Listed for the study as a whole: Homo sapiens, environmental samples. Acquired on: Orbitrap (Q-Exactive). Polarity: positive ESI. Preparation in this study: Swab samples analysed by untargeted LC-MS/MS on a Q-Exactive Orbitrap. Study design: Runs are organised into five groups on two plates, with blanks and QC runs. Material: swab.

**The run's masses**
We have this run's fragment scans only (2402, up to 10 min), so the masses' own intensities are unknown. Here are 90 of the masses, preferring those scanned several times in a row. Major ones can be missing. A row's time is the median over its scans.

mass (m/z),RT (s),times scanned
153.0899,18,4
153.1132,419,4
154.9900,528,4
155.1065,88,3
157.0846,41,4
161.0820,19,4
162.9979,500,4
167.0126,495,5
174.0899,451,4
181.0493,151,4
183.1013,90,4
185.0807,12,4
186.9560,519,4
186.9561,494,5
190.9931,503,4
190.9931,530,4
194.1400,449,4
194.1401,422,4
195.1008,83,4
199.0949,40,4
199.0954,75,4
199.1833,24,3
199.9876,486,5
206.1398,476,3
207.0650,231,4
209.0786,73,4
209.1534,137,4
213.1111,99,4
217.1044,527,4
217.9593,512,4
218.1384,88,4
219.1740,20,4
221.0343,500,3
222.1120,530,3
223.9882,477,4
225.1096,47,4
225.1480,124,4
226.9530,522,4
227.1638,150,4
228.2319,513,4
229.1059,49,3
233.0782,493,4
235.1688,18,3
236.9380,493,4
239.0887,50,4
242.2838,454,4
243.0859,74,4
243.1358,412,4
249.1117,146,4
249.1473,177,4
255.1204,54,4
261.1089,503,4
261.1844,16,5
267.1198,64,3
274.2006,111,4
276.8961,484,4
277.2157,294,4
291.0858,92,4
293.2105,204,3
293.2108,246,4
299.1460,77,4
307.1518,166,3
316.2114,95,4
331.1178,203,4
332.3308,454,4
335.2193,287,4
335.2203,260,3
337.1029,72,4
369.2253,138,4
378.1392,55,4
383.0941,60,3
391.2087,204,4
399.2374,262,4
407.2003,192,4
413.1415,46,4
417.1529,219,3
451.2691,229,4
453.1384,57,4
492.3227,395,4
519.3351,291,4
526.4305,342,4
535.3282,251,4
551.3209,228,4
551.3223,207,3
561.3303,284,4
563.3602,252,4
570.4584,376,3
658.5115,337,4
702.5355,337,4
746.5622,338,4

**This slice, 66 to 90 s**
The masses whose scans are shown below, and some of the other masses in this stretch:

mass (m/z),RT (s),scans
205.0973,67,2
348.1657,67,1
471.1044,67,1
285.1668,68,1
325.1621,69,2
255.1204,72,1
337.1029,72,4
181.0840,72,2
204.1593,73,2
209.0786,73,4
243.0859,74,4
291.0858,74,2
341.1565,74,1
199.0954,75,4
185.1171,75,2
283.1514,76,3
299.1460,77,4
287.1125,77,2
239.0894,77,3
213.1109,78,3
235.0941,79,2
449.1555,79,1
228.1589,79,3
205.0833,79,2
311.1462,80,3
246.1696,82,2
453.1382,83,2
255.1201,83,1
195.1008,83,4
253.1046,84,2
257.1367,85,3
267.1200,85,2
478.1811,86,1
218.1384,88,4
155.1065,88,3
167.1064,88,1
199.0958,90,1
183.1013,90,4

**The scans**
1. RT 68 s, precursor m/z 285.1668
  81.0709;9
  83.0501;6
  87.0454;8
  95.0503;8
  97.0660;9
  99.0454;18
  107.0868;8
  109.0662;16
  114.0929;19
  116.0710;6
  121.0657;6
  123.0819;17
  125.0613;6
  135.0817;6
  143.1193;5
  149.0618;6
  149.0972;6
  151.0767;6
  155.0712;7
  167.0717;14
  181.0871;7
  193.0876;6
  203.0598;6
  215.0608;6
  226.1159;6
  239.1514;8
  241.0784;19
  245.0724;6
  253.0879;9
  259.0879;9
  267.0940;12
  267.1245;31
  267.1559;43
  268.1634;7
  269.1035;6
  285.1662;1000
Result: Mass differences fit H2O to 267.1559.

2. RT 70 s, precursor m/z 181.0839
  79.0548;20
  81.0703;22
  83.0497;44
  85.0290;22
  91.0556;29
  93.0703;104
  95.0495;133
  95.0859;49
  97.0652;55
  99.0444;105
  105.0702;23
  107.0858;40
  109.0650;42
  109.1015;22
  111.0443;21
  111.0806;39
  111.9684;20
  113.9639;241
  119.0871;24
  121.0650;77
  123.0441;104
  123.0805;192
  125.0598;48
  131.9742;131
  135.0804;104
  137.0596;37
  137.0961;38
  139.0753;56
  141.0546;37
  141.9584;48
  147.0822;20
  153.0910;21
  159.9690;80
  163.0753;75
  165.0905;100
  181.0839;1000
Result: Ion formula probably C8H14NaO3+. This spectrum alone may not be enough to confirm it.

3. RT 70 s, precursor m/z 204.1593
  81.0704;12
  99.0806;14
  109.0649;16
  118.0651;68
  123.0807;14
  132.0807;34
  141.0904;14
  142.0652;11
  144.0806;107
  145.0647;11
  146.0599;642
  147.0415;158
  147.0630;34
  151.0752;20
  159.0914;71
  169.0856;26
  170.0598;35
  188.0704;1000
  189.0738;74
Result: Ion formula probably C10H22NO3+. A better scan would help confirm this. Much of the strong signal is not assigned to this ion.

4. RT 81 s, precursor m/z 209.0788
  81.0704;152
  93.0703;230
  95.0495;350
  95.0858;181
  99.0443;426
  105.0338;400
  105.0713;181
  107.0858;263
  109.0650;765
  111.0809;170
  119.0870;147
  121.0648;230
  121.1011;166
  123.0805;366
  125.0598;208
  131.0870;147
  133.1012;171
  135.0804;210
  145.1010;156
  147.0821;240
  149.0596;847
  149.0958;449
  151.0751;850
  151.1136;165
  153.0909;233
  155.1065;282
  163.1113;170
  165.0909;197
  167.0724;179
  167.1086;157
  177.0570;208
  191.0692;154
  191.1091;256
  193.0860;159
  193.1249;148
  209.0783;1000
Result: Mass differences fit H2O to 191.0692. By mass alone: 125.0598 C7H9O2+, 111.0809 C7H11O+, 109.0650 C7H9O+, 107.0858 C8H11+, 99.0443 C5H7O2+, 95.0858 C7H11+, 95.0495 C6H7O+, 93.0703 C7H9+, 81.0704 C6H9+.

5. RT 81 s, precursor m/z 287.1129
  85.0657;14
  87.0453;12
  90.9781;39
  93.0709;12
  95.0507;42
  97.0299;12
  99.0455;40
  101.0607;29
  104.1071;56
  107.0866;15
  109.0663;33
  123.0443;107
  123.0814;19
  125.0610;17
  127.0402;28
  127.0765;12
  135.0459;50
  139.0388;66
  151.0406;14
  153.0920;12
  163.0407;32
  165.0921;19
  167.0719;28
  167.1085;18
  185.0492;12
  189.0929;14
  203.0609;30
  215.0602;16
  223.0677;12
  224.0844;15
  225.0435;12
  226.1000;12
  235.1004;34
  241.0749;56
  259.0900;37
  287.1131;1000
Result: Ion formula probably C13H19O7+. A better scan would help confirm this.

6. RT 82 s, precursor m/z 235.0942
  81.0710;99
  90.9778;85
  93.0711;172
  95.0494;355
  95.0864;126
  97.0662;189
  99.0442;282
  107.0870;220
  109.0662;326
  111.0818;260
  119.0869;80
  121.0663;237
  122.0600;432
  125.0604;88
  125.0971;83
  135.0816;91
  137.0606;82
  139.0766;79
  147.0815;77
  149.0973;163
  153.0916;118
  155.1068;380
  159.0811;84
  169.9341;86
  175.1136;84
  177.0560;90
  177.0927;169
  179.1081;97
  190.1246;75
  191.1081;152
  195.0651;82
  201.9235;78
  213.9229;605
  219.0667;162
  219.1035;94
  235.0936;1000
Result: The ion is C11H16NaO4+. This ion alone may not settle the call.

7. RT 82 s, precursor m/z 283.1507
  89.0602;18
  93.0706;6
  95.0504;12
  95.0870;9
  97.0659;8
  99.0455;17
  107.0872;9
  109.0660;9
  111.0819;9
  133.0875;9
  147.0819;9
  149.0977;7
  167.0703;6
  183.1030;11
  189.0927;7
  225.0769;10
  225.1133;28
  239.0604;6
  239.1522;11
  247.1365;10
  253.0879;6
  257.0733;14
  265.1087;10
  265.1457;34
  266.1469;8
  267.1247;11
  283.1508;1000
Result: Ion formula probably C13H24NaO5+. A better scan would help confirm this.

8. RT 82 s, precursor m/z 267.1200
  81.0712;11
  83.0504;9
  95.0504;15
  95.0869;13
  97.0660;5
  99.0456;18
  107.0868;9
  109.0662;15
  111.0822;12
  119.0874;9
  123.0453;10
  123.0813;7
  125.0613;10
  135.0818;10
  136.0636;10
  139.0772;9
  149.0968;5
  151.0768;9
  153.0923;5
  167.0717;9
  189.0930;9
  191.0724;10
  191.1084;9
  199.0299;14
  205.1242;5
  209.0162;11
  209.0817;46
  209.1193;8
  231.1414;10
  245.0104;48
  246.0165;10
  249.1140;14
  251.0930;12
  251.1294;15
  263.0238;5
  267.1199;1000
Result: Ion formula probably C12H20NaO5+.

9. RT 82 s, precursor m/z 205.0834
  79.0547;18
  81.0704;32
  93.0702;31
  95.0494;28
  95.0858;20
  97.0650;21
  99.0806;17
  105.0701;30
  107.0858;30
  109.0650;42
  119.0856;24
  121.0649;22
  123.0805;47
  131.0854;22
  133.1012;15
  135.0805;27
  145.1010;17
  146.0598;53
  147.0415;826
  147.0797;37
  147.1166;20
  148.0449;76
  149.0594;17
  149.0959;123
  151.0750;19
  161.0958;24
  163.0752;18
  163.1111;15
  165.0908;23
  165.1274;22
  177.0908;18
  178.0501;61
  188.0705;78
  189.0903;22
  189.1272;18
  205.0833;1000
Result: Ion formula probably C10H14NaO3+.
Peak formulas, by exact mass: 109.0650 C7H9O+ loss of C3H5NaO2; 147.0415 C7H8NaO2+ loss of C3H6O; 147.0797 C10H11O+; 205.0833 C10H14NaO3+ precursor

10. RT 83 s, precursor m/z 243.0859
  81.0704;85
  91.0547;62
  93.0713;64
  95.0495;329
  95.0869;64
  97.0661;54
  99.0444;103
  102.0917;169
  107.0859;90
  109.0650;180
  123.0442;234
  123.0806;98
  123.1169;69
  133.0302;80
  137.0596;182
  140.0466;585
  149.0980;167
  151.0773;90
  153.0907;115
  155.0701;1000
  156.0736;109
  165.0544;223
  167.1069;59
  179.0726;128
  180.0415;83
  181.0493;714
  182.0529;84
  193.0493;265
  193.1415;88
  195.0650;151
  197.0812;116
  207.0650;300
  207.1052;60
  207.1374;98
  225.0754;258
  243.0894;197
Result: [M+H]+ of C11H14O6; best candidate, uncertain: 2,3-dihydroxy-1-(4-hydroxy-3,5-dimethoxyphenyl)propan-1-one, COc1cc(C(=O)C(O)CO)cc(OC)c1O.
Peak formulas, by exact mass: 81.0704 C6H9+; 91.0547 C7H7+; 95.0495 C6H7O+; 99.0444 C5H7O2+; 107.0859 C8H11+; 109.0650 C7H9O+; 123.0442 C7H7O2+; 137.0596 C8H9O2+; 140.0466 C7H8O3+•; 155.0701 C8H11O3+ loss of C3H4O3; 165.0544 C9H9O3+ loss of C2H6O3; 181.0493 C9H9O4+ loss of C2H6O2; 193.0493 C10H9O4+; 195.0650 C10H11O4+ loss of CH4O2; 197.0812 C10H13O4+ loss of CH2O2; 207.0650 C11H11O4+ loss of 2 H2O; 225.0754 C11H13O5+ loss of H2O
Possible structures for C11H14O6 [M+H]+ (probability): 0.60 2,3-dihydroxy-1-(4-hydroxy-3,5-dimethoxyphenyl)propan-1-one, COc1cc(C(=O)C(O)CO)cc(OC)c1O; 0.03 methyl 2-hydroxy-2-(4-hydroxy-3,5-dimethoxyphenyl)acetate, COC(=O)C(O)c1cc(OC)c(O)c(OC)c1; 0.37 none of these

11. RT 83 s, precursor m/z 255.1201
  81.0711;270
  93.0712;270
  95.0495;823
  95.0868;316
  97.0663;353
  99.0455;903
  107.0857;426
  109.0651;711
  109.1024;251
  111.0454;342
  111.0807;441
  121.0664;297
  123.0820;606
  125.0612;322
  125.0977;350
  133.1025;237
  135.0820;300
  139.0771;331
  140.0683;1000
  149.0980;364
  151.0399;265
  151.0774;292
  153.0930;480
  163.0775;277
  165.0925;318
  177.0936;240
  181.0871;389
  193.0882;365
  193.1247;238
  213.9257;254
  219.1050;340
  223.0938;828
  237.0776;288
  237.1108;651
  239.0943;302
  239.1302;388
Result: Mass differences fit H2O to 237.1108, CH4O to 223.0938. By mass alone: 111.0807 C7H11O+.

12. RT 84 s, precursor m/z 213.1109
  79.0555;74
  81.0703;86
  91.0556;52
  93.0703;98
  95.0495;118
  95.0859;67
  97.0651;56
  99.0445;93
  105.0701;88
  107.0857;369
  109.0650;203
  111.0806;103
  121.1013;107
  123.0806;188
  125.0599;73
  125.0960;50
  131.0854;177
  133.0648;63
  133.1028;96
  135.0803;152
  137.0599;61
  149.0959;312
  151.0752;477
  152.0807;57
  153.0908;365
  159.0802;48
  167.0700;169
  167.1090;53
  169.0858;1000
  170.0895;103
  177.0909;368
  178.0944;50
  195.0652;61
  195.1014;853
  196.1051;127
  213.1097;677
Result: Mass differences fit H2O to 195.1014, 2 H2O to 177.0909, C2H6O to 167.0700. By mass alone: 137.0599 C8H9O2+, 125.0599 C7H9O2+, 111.0806 C7H11O+, 109.0650 C7H9O+, 107.0857 C8H11+, 105.0701 C8H9+, 99.0445 C5H7O2+, 97.0651 C6H9O+, 95.0859 C7H11+, 95.0495 C6H7O+, 93.0703 C7H9+, 81.0703 C6H9+.

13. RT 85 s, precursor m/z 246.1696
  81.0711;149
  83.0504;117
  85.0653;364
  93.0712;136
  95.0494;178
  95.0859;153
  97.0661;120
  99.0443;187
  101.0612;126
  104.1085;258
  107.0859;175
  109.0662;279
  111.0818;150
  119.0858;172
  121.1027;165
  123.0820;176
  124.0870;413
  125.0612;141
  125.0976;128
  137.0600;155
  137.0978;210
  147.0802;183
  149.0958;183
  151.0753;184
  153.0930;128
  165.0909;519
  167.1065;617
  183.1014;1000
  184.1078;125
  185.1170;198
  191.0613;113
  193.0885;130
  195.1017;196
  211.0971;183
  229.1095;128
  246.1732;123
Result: Ion C12H24NO4+, likely [M+NH4]+ of C12H20O4; structure open.
Peak formulas, by exact mass: 85.0653 C5H9O+; 95.0494 C6H7O+; 95.0859 C7H11+; 99.0443 C5H7O2+; 107.0859 C8H11+; 119.0858 C9H11+; 147.0802 C10H11O+; 151.0753 C9H11O2+; 165.0909 C10H13O2+; 167.1065 C10H15O2+; 183.1014 C10H15O3+; 185.1170 C10H17O3+ loss of C2H7NO

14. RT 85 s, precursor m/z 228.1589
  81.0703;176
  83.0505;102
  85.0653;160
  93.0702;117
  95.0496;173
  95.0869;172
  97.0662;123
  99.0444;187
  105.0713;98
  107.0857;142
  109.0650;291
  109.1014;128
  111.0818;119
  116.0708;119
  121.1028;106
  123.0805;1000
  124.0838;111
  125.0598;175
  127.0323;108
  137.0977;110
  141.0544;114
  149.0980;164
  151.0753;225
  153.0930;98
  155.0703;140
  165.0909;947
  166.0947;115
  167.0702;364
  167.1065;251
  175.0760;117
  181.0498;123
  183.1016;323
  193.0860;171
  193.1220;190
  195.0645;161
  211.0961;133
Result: Ion C12H22NO3+, likely [M+NH4]+ of C12H18O3; structure open.
Peak formulas, by exact mass: 81.0703 C6H9+; 85.0653 C5H9O+; 93.0702 C7H9+; 95.0496 C6H7O+; 99.0444 C5H7O2+; 107.0857 C8H11+; 109.0650 C7H9O+; 109.1014 C8H13+; 125.0598 C7H9O2+; 141.0544 C7H9O3+ loss of C5H13N; 151.0753 C9H11O2+; 155.0703 C8H11O3+ loss of C4H11N; 165.0909 C10H13O2+; 167.1065 C10H15O2+ loss of C2H7NO; 183.1016 C10H15O3+ loss of C2H7N; 193.1220 C12H17O2+ loss of H2O + NH3
Possible structures for C12H18O3 [M+NH4]+ (probability): 0.10 Jasmonic acid, CCC=CCC1C(=O)CCC1CC(=O)O; 0.90 none of these

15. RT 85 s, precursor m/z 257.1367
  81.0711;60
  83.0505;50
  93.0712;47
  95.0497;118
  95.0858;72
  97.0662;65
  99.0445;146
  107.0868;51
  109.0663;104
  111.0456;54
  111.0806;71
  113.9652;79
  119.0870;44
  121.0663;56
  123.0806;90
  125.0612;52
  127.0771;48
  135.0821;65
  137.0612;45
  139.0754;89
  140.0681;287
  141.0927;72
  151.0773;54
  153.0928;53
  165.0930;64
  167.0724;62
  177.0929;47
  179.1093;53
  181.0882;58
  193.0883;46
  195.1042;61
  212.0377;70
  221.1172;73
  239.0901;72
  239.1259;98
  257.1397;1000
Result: Mass differences fit H2O to 239.1259. By mass alone: 139.0754 C8H11O2+, 111.0806 C7H11O+, 95.0858 C7H11+.

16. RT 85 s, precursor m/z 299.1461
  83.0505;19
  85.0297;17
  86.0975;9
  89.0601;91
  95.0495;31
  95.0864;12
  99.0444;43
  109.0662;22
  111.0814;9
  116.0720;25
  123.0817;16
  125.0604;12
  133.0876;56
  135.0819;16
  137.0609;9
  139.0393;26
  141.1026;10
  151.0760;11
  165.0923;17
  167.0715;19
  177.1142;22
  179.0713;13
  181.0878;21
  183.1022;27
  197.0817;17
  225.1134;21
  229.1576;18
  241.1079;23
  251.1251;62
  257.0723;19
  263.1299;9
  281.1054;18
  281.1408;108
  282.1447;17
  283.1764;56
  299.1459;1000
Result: Ion formula probably C13H24NaO6+. A better scan would help confirm this.

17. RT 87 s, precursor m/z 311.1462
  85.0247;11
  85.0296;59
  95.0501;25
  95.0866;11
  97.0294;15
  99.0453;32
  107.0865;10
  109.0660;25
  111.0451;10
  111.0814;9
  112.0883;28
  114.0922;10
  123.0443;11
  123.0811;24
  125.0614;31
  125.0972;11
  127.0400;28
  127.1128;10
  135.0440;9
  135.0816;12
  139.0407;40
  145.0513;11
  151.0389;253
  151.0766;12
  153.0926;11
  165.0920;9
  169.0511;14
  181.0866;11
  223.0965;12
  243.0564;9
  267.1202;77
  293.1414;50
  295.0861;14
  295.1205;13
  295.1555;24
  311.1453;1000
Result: Ion formula probably C14H24NaO6+. This spectrum alone may not be enough to confirm it.
Peak formulas, by exact mass: 95.0501 C6H7O+; 123.0443 C7H7O2+; 151.0389 C8H7O3+; 181.0866 C10H13O3+; 223.0965 C12H15O4+; 267.1202 C12H20NaO5+ loss of C2H4O; 311.1453 C14H24NaO6+ precursor

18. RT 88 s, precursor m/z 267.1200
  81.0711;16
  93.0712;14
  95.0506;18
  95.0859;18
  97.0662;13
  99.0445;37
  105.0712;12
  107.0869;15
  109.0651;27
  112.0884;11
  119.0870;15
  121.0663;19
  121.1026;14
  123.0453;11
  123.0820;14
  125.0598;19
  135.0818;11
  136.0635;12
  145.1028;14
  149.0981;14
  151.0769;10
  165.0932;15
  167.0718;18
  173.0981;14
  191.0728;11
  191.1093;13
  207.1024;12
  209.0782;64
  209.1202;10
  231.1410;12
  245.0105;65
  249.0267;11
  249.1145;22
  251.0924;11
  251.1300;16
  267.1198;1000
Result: Ion formula probably C12H20NaO5+.

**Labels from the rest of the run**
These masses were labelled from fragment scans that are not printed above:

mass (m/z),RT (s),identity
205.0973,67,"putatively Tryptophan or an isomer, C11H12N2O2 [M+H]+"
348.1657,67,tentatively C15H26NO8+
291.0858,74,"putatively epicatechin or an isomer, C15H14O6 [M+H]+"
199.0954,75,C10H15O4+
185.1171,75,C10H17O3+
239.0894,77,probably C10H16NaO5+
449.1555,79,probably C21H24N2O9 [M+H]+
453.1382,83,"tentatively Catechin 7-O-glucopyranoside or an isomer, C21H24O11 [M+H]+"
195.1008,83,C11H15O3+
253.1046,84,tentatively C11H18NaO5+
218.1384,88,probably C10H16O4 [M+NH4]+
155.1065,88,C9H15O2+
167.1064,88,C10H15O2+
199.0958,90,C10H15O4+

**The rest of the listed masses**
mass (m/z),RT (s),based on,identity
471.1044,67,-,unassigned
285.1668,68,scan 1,unassigned
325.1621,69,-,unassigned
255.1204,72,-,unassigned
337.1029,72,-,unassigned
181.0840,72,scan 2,tentatively C8H14NaO3+
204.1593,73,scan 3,tentatively C10H22NO3+ (the spectrum may be mixed)
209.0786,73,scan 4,unassigned
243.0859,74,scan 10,"tentatively 2,3-dihydroxy-1-(4-hydroxy-3,5-dimethoxyphenyl)propan-1-one, C11H14O6 [M+H]+"
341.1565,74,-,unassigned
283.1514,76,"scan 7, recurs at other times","tentatively C13H24NaO5+ (perhaps background, or a peak's tail)"
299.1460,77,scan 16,tentatively C13H24NaO6+
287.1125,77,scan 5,tentatively C13H19O7+
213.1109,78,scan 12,unassigned
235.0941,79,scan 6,probably C11H16NaO4+
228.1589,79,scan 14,probably C12H18O3 [M+NH4]+
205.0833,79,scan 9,tentatively C10H14NaO3+
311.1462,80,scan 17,tentatively C14H24NaO6+
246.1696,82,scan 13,probably C12H20O4 [M+NH4]+
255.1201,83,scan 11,unassigned
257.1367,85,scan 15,unassigned
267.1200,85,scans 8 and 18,tentatively C12H20NaO5+
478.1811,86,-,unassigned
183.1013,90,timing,probably [M+H-H2O]+ of the molecule that gives 218.1384 (C10H16O4)

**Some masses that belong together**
- At 88 s, 2 masses probably come from one molecule, C10H16O4: 218.1384 [M+NH4]+ and 183.1013 [M+H-H2O]+.